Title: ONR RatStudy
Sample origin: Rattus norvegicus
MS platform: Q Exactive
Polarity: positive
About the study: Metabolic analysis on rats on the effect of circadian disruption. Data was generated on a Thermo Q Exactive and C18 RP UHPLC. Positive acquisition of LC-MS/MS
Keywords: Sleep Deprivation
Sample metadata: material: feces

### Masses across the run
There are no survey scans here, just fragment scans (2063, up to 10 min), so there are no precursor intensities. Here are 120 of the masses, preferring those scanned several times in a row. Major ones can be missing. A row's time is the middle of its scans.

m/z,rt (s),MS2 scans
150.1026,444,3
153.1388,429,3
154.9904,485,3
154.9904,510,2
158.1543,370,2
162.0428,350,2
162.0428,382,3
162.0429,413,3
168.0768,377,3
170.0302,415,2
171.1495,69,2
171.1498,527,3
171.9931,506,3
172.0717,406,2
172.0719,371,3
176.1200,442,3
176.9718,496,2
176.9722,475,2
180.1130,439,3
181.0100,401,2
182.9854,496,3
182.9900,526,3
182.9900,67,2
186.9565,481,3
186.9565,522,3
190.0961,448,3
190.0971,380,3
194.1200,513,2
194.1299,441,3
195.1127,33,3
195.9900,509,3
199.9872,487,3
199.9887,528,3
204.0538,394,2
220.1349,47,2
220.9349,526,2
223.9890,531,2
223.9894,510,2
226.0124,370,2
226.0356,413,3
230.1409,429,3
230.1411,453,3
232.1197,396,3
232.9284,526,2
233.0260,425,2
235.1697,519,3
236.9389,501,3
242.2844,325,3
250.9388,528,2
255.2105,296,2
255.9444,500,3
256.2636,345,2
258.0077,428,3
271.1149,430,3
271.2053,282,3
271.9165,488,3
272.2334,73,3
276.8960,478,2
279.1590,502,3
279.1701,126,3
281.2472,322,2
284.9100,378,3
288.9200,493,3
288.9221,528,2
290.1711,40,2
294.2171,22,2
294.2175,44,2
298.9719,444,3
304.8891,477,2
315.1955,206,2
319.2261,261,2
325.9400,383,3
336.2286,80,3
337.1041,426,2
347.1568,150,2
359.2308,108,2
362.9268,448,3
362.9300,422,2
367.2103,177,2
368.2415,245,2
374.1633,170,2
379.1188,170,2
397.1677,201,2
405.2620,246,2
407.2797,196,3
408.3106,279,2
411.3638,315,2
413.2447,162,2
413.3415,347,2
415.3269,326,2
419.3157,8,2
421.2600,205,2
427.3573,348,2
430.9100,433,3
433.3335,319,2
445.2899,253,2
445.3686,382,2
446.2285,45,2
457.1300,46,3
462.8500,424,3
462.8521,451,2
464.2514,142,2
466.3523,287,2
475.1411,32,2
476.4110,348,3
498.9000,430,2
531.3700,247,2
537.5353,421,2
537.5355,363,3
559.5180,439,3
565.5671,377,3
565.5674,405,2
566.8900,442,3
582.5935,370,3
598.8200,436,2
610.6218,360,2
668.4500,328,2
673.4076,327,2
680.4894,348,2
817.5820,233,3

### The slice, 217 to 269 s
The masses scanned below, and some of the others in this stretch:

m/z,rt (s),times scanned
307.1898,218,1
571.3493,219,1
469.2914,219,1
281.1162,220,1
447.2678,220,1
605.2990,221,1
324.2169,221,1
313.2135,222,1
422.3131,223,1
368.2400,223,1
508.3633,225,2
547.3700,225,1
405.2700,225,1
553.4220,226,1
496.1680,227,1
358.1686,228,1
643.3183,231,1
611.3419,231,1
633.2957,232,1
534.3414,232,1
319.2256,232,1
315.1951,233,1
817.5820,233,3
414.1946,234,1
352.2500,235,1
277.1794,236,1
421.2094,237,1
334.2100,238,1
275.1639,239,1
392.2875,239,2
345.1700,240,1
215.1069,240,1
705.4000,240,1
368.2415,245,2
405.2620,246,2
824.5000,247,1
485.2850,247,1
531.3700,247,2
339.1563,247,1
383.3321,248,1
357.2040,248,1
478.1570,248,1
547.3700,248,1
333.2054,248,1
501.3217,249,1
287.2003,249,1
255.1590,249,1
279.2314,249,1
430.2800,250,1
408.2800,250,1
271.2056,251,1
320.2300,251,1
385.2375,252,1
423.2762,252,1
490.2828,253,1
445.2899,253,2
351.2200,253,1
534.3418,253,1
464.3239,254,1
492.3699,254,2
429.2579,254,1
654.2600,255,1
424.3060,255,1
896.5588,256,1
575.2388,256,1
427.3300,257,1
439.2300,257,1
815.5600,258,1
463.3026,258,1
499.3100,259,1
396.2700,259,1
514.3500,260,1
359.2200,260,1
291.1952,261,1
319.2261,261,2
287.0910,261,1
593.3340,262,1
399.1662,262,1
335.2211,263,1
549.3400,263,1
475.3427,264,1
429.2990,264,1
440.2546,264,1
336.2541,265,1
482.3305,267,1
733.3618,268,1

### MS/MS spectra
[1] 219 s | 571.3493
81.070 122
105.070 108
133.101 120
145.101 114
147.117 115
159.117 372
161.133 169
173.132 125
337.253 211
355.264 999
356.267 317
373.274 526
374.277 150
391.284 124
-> Likely formula C30H50O10 ([M+H]+, ion C30H51O10+). Class: Steroids and steroid derivatives.
Chance of each structure for C30H50O10 [M+H]+:
10% CC(CCC(=O)O)C1CCC2C3C(O)C(O)C4CC(OC5OC(CO)C(O)C(O)C5O)CCC4(C)C3CCC12C
6% CC(CCC(=O)O)C1CCC2C3C(O)C(OC4OC(CO)C(O)C(O)C4O)C4CC(O)CCC4(C)C3CCC12C (in silico)
84% not listed
Annotated peaks:
81.070 C6H9+
105.070 C8H9+
133.101 C10H13+
145.101 C11H13+
147.117 C11H15+
159.117 C12H15+
161.133 C12H17+
173.132 C13H17+
373.274 C24H37O3+ (loss of C6H14O7)
391.284 C24H39O4+ (loss of C6H12O6)

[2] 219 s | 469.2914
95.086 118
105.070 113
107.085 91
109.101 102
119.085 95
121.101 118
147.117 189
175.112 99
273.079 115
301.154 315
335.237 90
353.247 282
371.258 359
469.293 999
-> Likely formula C27H42O5 ([M+Na]+, ion C27H42NaO5+).
Annotated peaks:
95.086 C7H11+
105.070 C8H9+
107.085 C8H11+
109.101 C8H13+
119.085 C9H11+
121.101 C9H13+
147.117 C11H15+
175.112 C12H15O+
335.237 C24H31O+
469.293 precursor

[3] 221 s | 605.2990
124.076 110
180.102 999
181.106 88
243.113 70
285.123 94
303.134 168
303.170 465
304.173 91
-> The ion is C33H41N4O7+. Class: Tetrapyrroles and derivatives.
Annotated peaks:
124.076 C7H10NO+
180.102 C10H14NO2+
243.113 C14H15N2O2+
285.123 C16H17N2O3+
303.134 C16H19N2O4+
303.170 C17H23N2O3+

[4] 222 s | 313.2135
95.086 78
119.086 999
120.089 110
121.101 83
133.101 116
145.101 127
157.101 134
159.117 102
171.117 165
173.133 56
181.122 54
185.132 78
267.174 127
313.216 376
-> Ion formula probably C21H29O2+.
Annotated peaks:
95.086 C7H11+
119.086 C9H11+ (loss of C12H18O2)
121.101 C9H13+ (loss of C12H16O2)
133.101 C10H13+ (loss of C11H16O2)
145.101 C11H13+ (loss of C10H16O2)
157.101 C12H13+ (loss of C9H16O2)
159.117 C12H15+ (loss of C9H14O2)
171.117 C13H15+ (loss of C8H14O2)
173.133 C13H17+ (loss of C8H12O2)
181.122 C11H17O2+ (loss of C10H12)
185.132 C14H17+ (loss of C7H12O2)
267.174 C19H23O+ (loss of C2H6O)
313.216 precursor

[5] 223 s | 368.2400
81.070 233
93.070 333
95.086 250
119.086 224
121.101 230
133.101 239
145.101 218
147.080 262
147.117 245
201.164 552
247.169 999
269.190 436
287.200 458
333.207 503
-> Likely formula C20H30O5 ([M+NH4]+, ion C20H34NO5+).
Chance of each structure for C20H30O5 [M+NH4]+:
10% CC1C(=O)C23CC(O)C4C(C)(C(=O)O)CCCC4(C)C2(O)CCC1C3
5% Oryzalic acid A, CC(C)(C(=O)O)C1CCC23CC(CCC2C1(C)CC(=O)O)C1(C)OC31
4% CC1C(=O)C23CCC4C(C)(C(=O)O)CCCC4(C)C2(O)CC(O)C1C3
4% CC1(C(=O)O)CCCC2(C)C1CCC13OC1C1(C(C)(C)O)OC1CC23
77% not listed
Annotated peaks:
81.070 C6H9+
93.070 C7H9+
95.086 C7H11+
119.086 C9H11+
121.101 C9H13+
133.101 C10H13+
145.101 C11H13+
147.080 C10H11O+
147.117 C11H15+
201.164 C15H21+ (loss of C5H13NO5)
247.169 C16H23O2+ (loss of C4H11NO3)
269.190 C19H25O+
287.200 C19H27O2+
333.207 C20H29O4+ (loss of H2O + NH3)

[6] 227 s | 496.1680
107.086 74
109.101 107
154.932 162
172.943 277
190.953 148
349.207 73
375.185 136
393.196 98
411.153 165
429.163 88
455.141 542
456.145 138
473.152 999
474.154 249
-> Low-mass fragments fit 109.101 C8H13+, 107.086 C8H11+. Formula: undetermined. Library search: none.

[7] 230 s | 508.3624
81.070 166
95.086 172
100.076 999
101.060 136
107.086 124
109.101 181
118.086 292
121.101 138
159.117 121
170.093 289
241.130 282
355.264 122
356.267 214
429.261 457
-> Likely formula C29H49NO6 ([M+H]+, ion C29H50NO6+). Class: Steroids and steroid derivatives.
Annotated peaks:
81.070 C6H9+
95.086 C7H11+
100.076 C5H10NO+
101.060 C5H9O2+
107.086 C8H11+
109.101 C8H13+
118.086 C5H12NO2+
121.101 C9H13+
159.117 C12H15+
241.130 C12H19NO4+•

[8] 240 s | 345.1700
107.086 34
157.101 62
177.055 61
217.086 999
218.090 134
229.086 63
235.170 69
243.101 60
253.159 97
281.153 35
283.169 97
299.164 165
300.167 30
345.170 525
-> Likely formula C20H24O5 ([M+H]+, ion C20H25O5+). Class: Prenol lipids.
Chance of each structure for C20H24O5 [M+H]+:
19% CC(C(=O)O)c1ccc2c(c1)C(=O)CC1C(C)(C(=O)O)CCCC21C (in silico)
5% CC1(C(=O)O)CCCC2(C)C3=C(CCC12)C(=O)C1=C(CC3)C(=O)OC1
76% not listed
Annotated peaks:
157.101 C12H13+ (loss of C8H12O5)
177.055 C10H9O3+ (loss of C10H16O2)
217.086 C13H13O3+ (loss of C7H12O2)
229.086 C14H13O3+ (loss of C6H12O2)
243.101 C15H15O3+ (loss of C5H10O2)
253.159 C18H21O+ (loss of C2H4O4)
283.169 C19H23O2+ (loss of CH2O3)
299.164 C19H23O3+ (loss of CH2O2)
345.170 precursor

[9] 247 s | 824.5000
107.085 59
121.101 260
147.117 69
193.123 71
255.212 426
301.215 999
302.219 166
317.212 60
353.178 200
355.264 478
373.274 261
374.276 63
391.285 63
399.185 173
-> Low-mass fragments fit 147.117 C11H15+, 121.101 C9H13+, 107.085 C8H11+. Formula: undetermined. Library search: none.

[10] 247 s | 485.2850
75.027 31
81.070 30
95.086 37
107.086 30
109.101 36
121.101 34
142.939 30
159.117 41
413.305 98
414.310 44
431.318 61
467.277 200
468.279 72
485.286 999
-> Likely formula C27H42O6 ([M+Na]+, ion C27H42NaO6+). A better scan would help confirm this.
Annotated peaks:
81.070 C6H9+
95.086 C7H11+
107.086 C8H11+
109.101 C8H13+
121.101 C9H13+
159.117 C12H15+
467.277 C27H40NaO5+ (loss of H2O)
485.286 precursor

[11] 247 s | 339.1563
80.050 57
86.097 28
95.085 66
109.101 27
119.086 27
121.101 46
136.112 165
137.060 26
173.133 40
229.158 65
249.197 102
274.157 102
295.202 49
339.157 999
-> Ion formula probably C16H23N2O6+. This spectrum alone may not be enough to confirm it.
Annotated peaks:
80.050 C5H6N+
86.097 C5H12N+
95.085 C7H11+
109.101 C8H13+
119.086 C9H11+
121.101 C9H13+
136.112 C9H14N+
137.060 C8H9O2+
173.133 C13H17+ (loss of C3H6N2O6)
339.157 precursor

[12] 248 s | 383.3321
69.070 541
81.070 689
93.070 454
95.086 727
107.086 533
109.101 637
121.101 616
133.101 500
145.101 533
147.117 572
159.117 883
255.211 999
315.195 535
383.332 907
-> The ion is C27H43O+. Class: Steroids and steroid derivatives.
Annotated peaks:
69.070 C5H9+
81.070 C6H9+
93.070 C7H9+
95.086 C7H11+
107.086 C8H11+
109.101 C8H13+
121.101 C9H13+
133.101 C10H13+
145.101 C11H13+
147.117 C11H15+
159.117 C12H15+
255.211 C19H27+ (loss of C8H16O)
383.332 precursor

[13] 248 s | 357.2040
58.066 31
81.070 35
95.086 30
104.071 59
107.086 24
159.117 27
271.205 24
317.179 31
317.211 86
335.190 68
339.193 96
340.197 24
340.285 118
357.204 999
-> Ion formula probably C20H30NaO4+.
Annotated peaks:
81.070 C6H9+
95.086 C7H11+
107.086 C8H11+
159.117 C12H15+ (loss of C8H15NaO4)
339.193 C20H28NaO3+ (loss of H2O)
357.204 precursor

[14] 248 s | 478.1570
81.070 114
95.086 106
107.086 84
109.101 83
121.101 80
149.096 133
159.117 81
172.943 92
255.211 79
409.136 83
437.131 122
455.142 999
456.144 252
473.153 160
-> Low-mass fragments fit 159.117 C12H15+, 121.101 C9H13+, 109.101 C8H13+, 107.086 C8H11+, 95.086 C7H11+, 81.070 C6H9+. Formula: undetermined. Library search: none.

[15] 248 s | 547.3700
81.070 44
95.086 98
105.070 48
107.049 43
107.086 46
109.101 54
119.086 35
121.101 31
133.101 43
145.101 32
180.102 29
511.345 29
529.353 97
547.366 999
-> Low-mass fragments fit 145.101 C11H13+, 133.101 C10H13+, 121.101 C9H13+, 119.086 C9H11+, 109.101 C8H13+, 107.086 C8H11+, 105.070 C8H9+, 95.086 C7H11+, 81.070 C6H9+. Formula: undetermined. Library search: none.

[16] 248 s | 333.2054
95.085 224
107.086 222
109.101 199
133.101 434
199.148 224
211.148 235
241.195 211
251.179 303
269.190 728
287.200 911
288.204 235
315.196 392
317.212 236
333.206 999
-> The ion is C20H29O4+.
Annotated peaks:
95.085 C7H11+
107.086 C8H11+
109.101 C8H13+
133.101 C10H13+
199.148 C15H19+ (loss of C5H10O4)
211.148 C16H19+ (loss of C4H10O4)
241.195 C18H25+ (loss of C2H4O4)
251.179 C19H23+
269.190 C19H25O+ (loss of CH2O2 + H2O)
287.200 C19H27O2+ (loss of CH2O2)
315.196 C20H27O3+ (loss of H2O)
333.206 precursor

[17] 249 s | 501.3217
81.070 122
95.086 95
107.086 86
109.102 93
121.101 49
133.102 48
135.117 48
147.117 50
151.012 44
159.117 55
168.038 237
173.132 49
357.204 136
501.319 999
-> Ion formula probably C28H46NaO6+.
Annotated peaks:
81.070 C6H9+
95.086 C7H11+
107.086 C8H11+
109.102 C8H13+
121.101 C9H13+
133.102 C10H13+
135.117 C10H15+
147.117 C11H15+
159.117 C12H15+
173.132 C13H17+
357.204 C20H30NaO4+ (loss of C8H16O2)
501.319 precursor

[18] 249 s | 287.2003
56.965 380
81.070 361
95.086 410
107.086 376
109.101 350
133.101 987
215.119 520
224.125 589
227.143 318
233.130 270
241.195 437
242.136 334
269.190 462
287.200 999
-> The ion is C19H27O2+.
Annotated peaks:
81.070 C6H9+
95.086 C7H11+ (loss of C12H16O2)
107.086 C8H11+ (loss of C11H16O2)
109.101 C8H13+ (loss of C11H14O2)
133.101 C10H13+ (loss of C9H14O2)
227.143 C16H19O+ (loss of C3H8O)
241.195 C18H25+ (loss of CH2O2)
269.190 C19H25O+ (loss of H2O)
287.200 precursor

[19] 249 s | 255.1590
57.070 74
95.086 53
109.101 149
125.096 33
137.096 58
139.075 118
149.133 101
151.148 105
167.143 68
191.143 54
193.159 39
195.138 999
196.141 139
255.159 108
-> Likely formula C14H22O4 ([M+H]+, ion C14H23O4+).
Annotated peaks:
57.070 C4H9+ (loss of C10H14O4)
95.086 C7H11+ (loss of C7H12O4)
109.101 C8H13+ (loss of C6H10O4)
137.096 C9H13O+ (loss of C5H10O3)
139.075 C8H11O2+ (loss of C6H12O2)
149.133 C11H17+ (loss of C3H6O4)
151.148 C11H19+ (loss of C3H4O4)
167.143 C11H19O+ (loss of C3H4O3)
191.143 C13H19O+ (loss of CH2O2 + H2O)
195.138 C12H19O2+ (loss of C2H4O2)
255.159 precursor

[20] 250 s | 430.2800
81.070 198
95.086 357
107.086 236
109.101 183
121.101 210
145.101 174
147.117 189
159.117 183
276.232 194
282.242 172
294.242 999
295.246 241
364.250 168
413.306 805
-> Ion formula probably C22H40NO7+.
Annotated peaks:
81.070 C6H9+
95.086 C7H11+
107.086 C8H11+
109.101 C8H13+
121.101 C9H13+
145.101 C11H13+
147.117 C11H15+
159.117 C12H15+
276.232 C18H30NO+ (loss of C4H10O6)
282.242 C17H32NO2+ (loss of C5H8O5)
294.242 C18H32NO2+ (loss of C4H8O5)
364.250 C21H34NO4+

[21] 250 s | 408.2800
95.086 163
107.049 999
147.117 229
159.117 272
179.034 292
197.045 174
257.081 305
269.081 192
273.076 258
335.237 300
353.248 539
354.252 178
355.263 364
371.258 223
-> Low-mass fragments fit 159.117 C12H15+, 147.117 C11H15+, 95.086 C7H11+. Formula: undetermined. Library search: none.

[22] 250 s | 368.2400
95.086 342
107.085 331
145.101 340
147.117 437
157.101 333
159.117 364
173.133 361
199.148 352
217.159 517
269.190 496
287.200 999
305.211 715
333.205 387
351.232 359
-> Likely formula C20H30O5 ([M+NH4]+, ion C20H34NO5+).
Annotated peaks:
95.086 C7H11+
107.085 C8H11+
145.101 C11H13+
147.117 C11H15+
157.101 C12H13+
159.117 C12H15+
173.133 C13H17+ (loss of C7H17NO5)
199.148 C15H19+
217.159 C15H21O+ (loss of C5H13NO4)
269.190 C19H25O+
287.200 C19H27O2+
305.211 C19H29O3+ (loss of CH5NO2)
333.205 C20H29O4+ (loss of H2O + NH3)

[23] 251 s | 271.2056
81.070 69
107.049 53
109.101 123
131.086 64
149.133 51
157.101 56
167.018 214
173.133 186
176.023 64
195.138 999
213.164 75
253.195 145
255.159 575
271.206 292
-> Ion formula probably C19H27O+. Much of the strong signal is not assigned to this ion.

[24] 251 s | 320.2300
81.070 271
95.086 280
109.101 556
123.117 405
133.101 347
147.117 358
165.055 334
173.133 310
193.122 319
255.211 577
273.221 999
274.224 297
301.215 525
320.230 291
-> Likely formula C20H30O3 ([M+H]+, ion C20H31O3+). What was isolated is the M+1 isotope of that ion.

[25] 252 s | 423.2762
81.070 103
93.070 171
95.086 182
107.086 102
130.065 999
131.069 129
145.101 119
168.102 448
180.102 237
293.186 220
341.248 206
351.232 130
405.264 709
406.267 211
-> The ion is C24H39O6+. A better scan would help confirm this. Much of the strong signal is not assigned to this ion.

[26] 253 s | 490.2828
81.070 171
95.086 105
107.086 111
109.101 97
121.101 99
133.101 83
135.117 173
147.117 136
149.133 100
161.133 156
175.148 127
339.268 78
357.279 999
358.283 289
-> The ion is C24H44NO7S+.

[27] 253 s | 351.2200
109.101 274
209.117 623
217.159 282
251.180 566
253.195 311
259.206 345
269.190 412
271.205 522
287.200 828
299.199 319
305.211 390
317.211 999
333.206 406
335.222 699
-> Low-mass fragments fit 109.101 C8H13+. Formula: undetermined. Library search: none.

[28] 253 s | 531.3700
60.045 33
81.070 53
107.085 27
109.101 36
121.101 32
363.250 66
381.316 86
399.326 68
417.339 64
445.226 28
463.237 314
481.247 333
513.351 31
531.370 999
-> Ion formula probably C32H51O6+. A better scan would help confirm this.

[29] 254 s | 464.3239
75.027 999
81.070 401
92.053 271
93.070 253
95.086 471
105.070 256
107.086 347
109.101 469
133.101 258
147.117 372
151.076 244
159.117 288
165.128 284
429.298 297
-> Low-mass fragments fit 159.117 C12H15+, 147.117 C11H15+, 133.101 C10H13+, 109.101 C8H13+, 107.086 C8H11+, 105.070 C8H9+, 95.086 C7H11+, 93.070 C7H9+, 81.070 C6H9+. Formula: undetermined. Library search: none.

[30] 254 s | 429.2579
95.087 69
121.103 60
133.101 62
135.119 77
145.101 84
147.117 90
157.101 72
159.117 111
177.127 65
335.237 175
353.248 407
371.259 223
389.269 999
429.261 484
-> [M+Na]+ of C24H38O5; a weak lead is CC(CCC(=O)O)C1CCC2C3C(=O)C(O)C4CC(O)CCC4(C)C3CCC12C or something close to it. Class: Steroids and steroid derivatives.
Annotated peaks:
133.101 C10H13+
145.101 C11H13+
147.117 C11H15+
157.101 C12H13+
159.117 C12H15+
177.127 C12H17O+
429.261 precursor

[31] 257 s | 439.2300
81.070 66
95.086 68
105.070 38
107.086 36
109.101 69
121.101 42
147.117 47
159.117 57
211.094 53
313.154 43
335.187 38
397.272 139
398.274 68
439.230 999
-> Likely formula C21H36O8 ([M+Na]+, ion C21H36NaO8+). A better scan would help confirm this.
Annotated peaks:
81.070 C6H9+
95.086 C7H11+
105.070 C8H9+
107.086 C8H11+
109.101 C8H13+
121.101 C9H13+
147.117 C11H15+
159.117 C12H15+
211.094 C9H16NaO4+
335.187 C19H27O5+
439.230 precursor

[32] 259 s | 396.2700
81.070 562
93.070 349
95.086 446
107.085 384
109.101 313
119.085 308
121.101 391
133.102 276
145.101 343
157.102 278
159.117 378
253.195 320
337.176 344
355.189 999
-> Low-mass fragments fit 159.117 C12H15+, 157.102 C12H13+, 145.101 C11H13+, 133.102 C10H13+, 121.101 C9H13+, 119.085 C9H11+, 109.101 C8H13+, 107.085 C8H11+, 95.086 C7H11+, 93.070 C7H9+, 81.070 C6H9+. Formula: undetermined. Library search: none.

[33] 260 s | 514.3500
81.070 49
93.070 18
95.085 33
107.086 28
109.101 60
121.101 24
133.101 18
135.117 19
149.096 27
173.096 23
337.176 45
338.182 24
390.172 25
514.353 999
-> Ion formula probably C29H49NNaO5+. Another ion of the same compound would help confirm this.
Annotated peaks:
81.070 C6H9+
93.070 C7H9+
95.085 C7H11+
107.086 C8H11+
109.101 C8H13+
121.101 C9H13+
133.101 C10H13+
135.117 C10H15+
149.096 C10H13O+
173.096 C12H13O+
514.353 precursor

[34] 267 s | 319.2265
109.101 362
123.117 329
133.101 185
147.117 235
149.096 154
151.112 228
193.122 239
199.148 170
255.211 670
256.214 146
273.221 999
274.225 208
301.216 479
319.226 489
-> Level 3: related to the [M+H-H2O]+ ion of 7-hydroxy-1,4a-dimethyl-9-oxo-7-propan-2-yl-2,3,4,4b,5,6,10,10a-octahydrophenanthrene-1-carboxylic acid, CC(C)C1(O)C=C2C(=O)CC3C(C)(C(=O)O)CCCC3(C)C2CC1, with +H2 (+2.0157 Da). Ion formula C20H31O3+. The formula is firmer than the structure.
Annotated peaks:
109.101 C8H13+
123.117 C9H15+ (loss of C11H16O3)
133.101 C10H13+ (loss of C10H18O3)
147.117 C11H15+ (loss of C9H16O3)
149.096 C10H13O+ (loss of C10H18O2)
151.112 C10H15O+ (loss of C10H16O2)
199.148 C15H19+ (loss of C5H12O3)
255.211 C19H27+ (loss of CH2O2 + H2O)
273.221 C19H29O+ (loss of CH2O2)
301.216 C20H29O2+ (loss of H2O)
319.226 precursor

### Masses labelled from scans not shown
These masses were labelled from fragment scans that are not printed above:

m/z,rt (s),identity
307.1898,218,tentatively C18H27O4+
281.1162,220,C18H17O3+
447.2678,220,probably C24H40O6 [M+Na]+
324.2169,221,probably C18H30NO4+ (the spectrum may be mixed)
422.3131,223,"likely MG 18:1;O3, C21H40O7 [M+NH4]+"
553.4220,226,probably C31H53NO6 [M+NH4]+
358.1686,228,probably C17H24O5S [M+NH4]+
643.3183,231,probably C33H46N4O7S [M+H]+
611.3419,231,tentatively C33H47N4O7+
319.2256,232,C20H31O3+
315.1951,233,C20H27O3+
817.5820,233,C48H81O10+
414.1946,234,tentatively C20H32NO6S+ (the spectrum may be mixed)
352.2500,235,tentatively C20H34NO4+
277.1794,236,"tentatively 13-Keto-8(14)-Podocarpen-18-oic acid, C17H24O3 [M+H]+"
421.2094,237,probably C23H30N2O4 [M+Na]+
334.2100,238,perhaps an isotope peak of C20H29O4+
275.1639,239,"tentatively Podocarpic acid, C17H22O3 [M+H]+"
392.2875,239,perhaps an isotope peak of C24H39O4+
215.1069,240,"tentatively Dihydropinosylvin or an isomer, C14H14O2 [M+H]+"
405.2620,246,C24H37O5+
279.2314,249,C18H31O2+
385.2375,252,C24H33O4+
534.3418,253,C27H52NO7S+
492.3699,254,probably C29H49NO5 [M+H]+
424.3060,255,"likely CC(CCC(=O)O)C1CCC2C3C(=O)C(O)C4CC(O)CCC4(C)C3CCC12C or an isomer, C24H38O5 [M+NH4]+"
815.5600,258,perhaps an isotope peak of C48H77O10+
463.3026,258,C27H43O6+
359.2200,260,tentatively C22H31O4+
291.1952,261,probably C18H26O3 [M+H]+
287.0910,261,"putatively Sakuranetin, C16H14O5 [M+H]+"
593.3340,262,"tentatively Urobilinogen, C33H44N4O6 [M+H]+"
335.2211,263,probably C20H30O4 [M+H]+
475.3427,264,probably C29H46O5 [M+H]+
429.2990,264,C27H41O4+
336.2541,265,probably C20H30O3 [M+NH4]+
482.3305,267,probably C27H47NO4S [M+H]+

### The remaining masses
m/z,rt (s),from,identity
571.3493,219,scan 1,probably C30H50O10 [M+H]+
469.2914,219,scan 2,probably C27H42O5 [M+Na]+
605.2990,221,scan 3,C33H41N4O7+
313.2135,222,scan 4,tentatively C21H29O2+
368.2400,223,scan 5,probably C20H30O5 [M+NH4]+
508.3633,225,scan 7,probably C29H49NO6 [M+H]+
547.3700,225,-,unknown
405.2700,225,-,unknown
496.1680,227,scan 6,unknown
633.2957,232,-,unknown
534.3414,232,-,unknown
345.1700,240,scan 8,probably C20H24O5 [M+H]+
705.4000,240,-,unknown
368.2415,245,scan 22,probably C20H30O5 [M+NH4]+
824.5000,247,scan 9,unknown
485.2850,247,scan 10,probably C27H42O6 [M+Na]+
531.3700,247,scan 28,tentatively C32H51O6+
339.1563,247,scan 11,tentatively C16H23N2O6+
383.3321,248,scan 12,C27H43O+
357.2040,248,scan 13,tentatively C20H30NaO4+
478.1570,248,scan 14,unknown
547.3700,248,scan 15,unknown
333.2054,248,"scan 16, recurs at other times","C20H29O4+ (perhaps background, or a peak's tail)"
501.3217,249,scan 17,tentatively C28H46NaO6+
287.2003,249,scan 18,C19H27O2+
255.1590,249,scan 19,probably C14H22O4 [M+H]+
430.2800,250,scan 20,tentatively C22H40NO7+
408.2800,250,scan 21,unknown
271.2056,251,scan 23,tentatively C19H27O+ (the spectrum may be mixed)
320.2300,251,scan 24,perhaps an isotope peak of C20H31O3+
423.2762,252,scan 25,probably C24H39O6+ (the spectrum may be mixed)
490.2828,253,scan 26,probably C24H44NO7S+
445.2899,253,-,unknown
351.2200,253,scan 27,unknown
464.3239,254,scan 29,unknown
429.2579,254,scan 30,"tentatively CC(CCC(=O)O)C1CCC2C3C(=O)C(O)C4CC(O)CCC4(C)C3CCC12C or an isomer, C24H38O5 [M+Na]+"
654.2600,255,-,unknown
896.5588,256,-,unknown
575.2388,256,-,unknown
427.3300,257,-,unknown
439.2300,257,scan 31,probably C21H36O8 [M+Na]+
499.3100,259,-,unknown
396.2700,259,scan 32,unknown
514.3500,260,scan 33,tentatively C29H49NNaO5+
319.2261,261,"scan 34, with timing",probably [M+H]+ of the molecule that gives 336.2541 (C20H30O3)
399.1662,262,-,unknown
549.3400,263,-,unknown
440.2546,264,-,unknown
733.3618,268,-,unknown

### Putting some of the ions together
- At 265 s, 2 masses probably come from one molecule, C20H30O3: 336.2541 [M+NH4]+ and 319.2261 [M+H]+.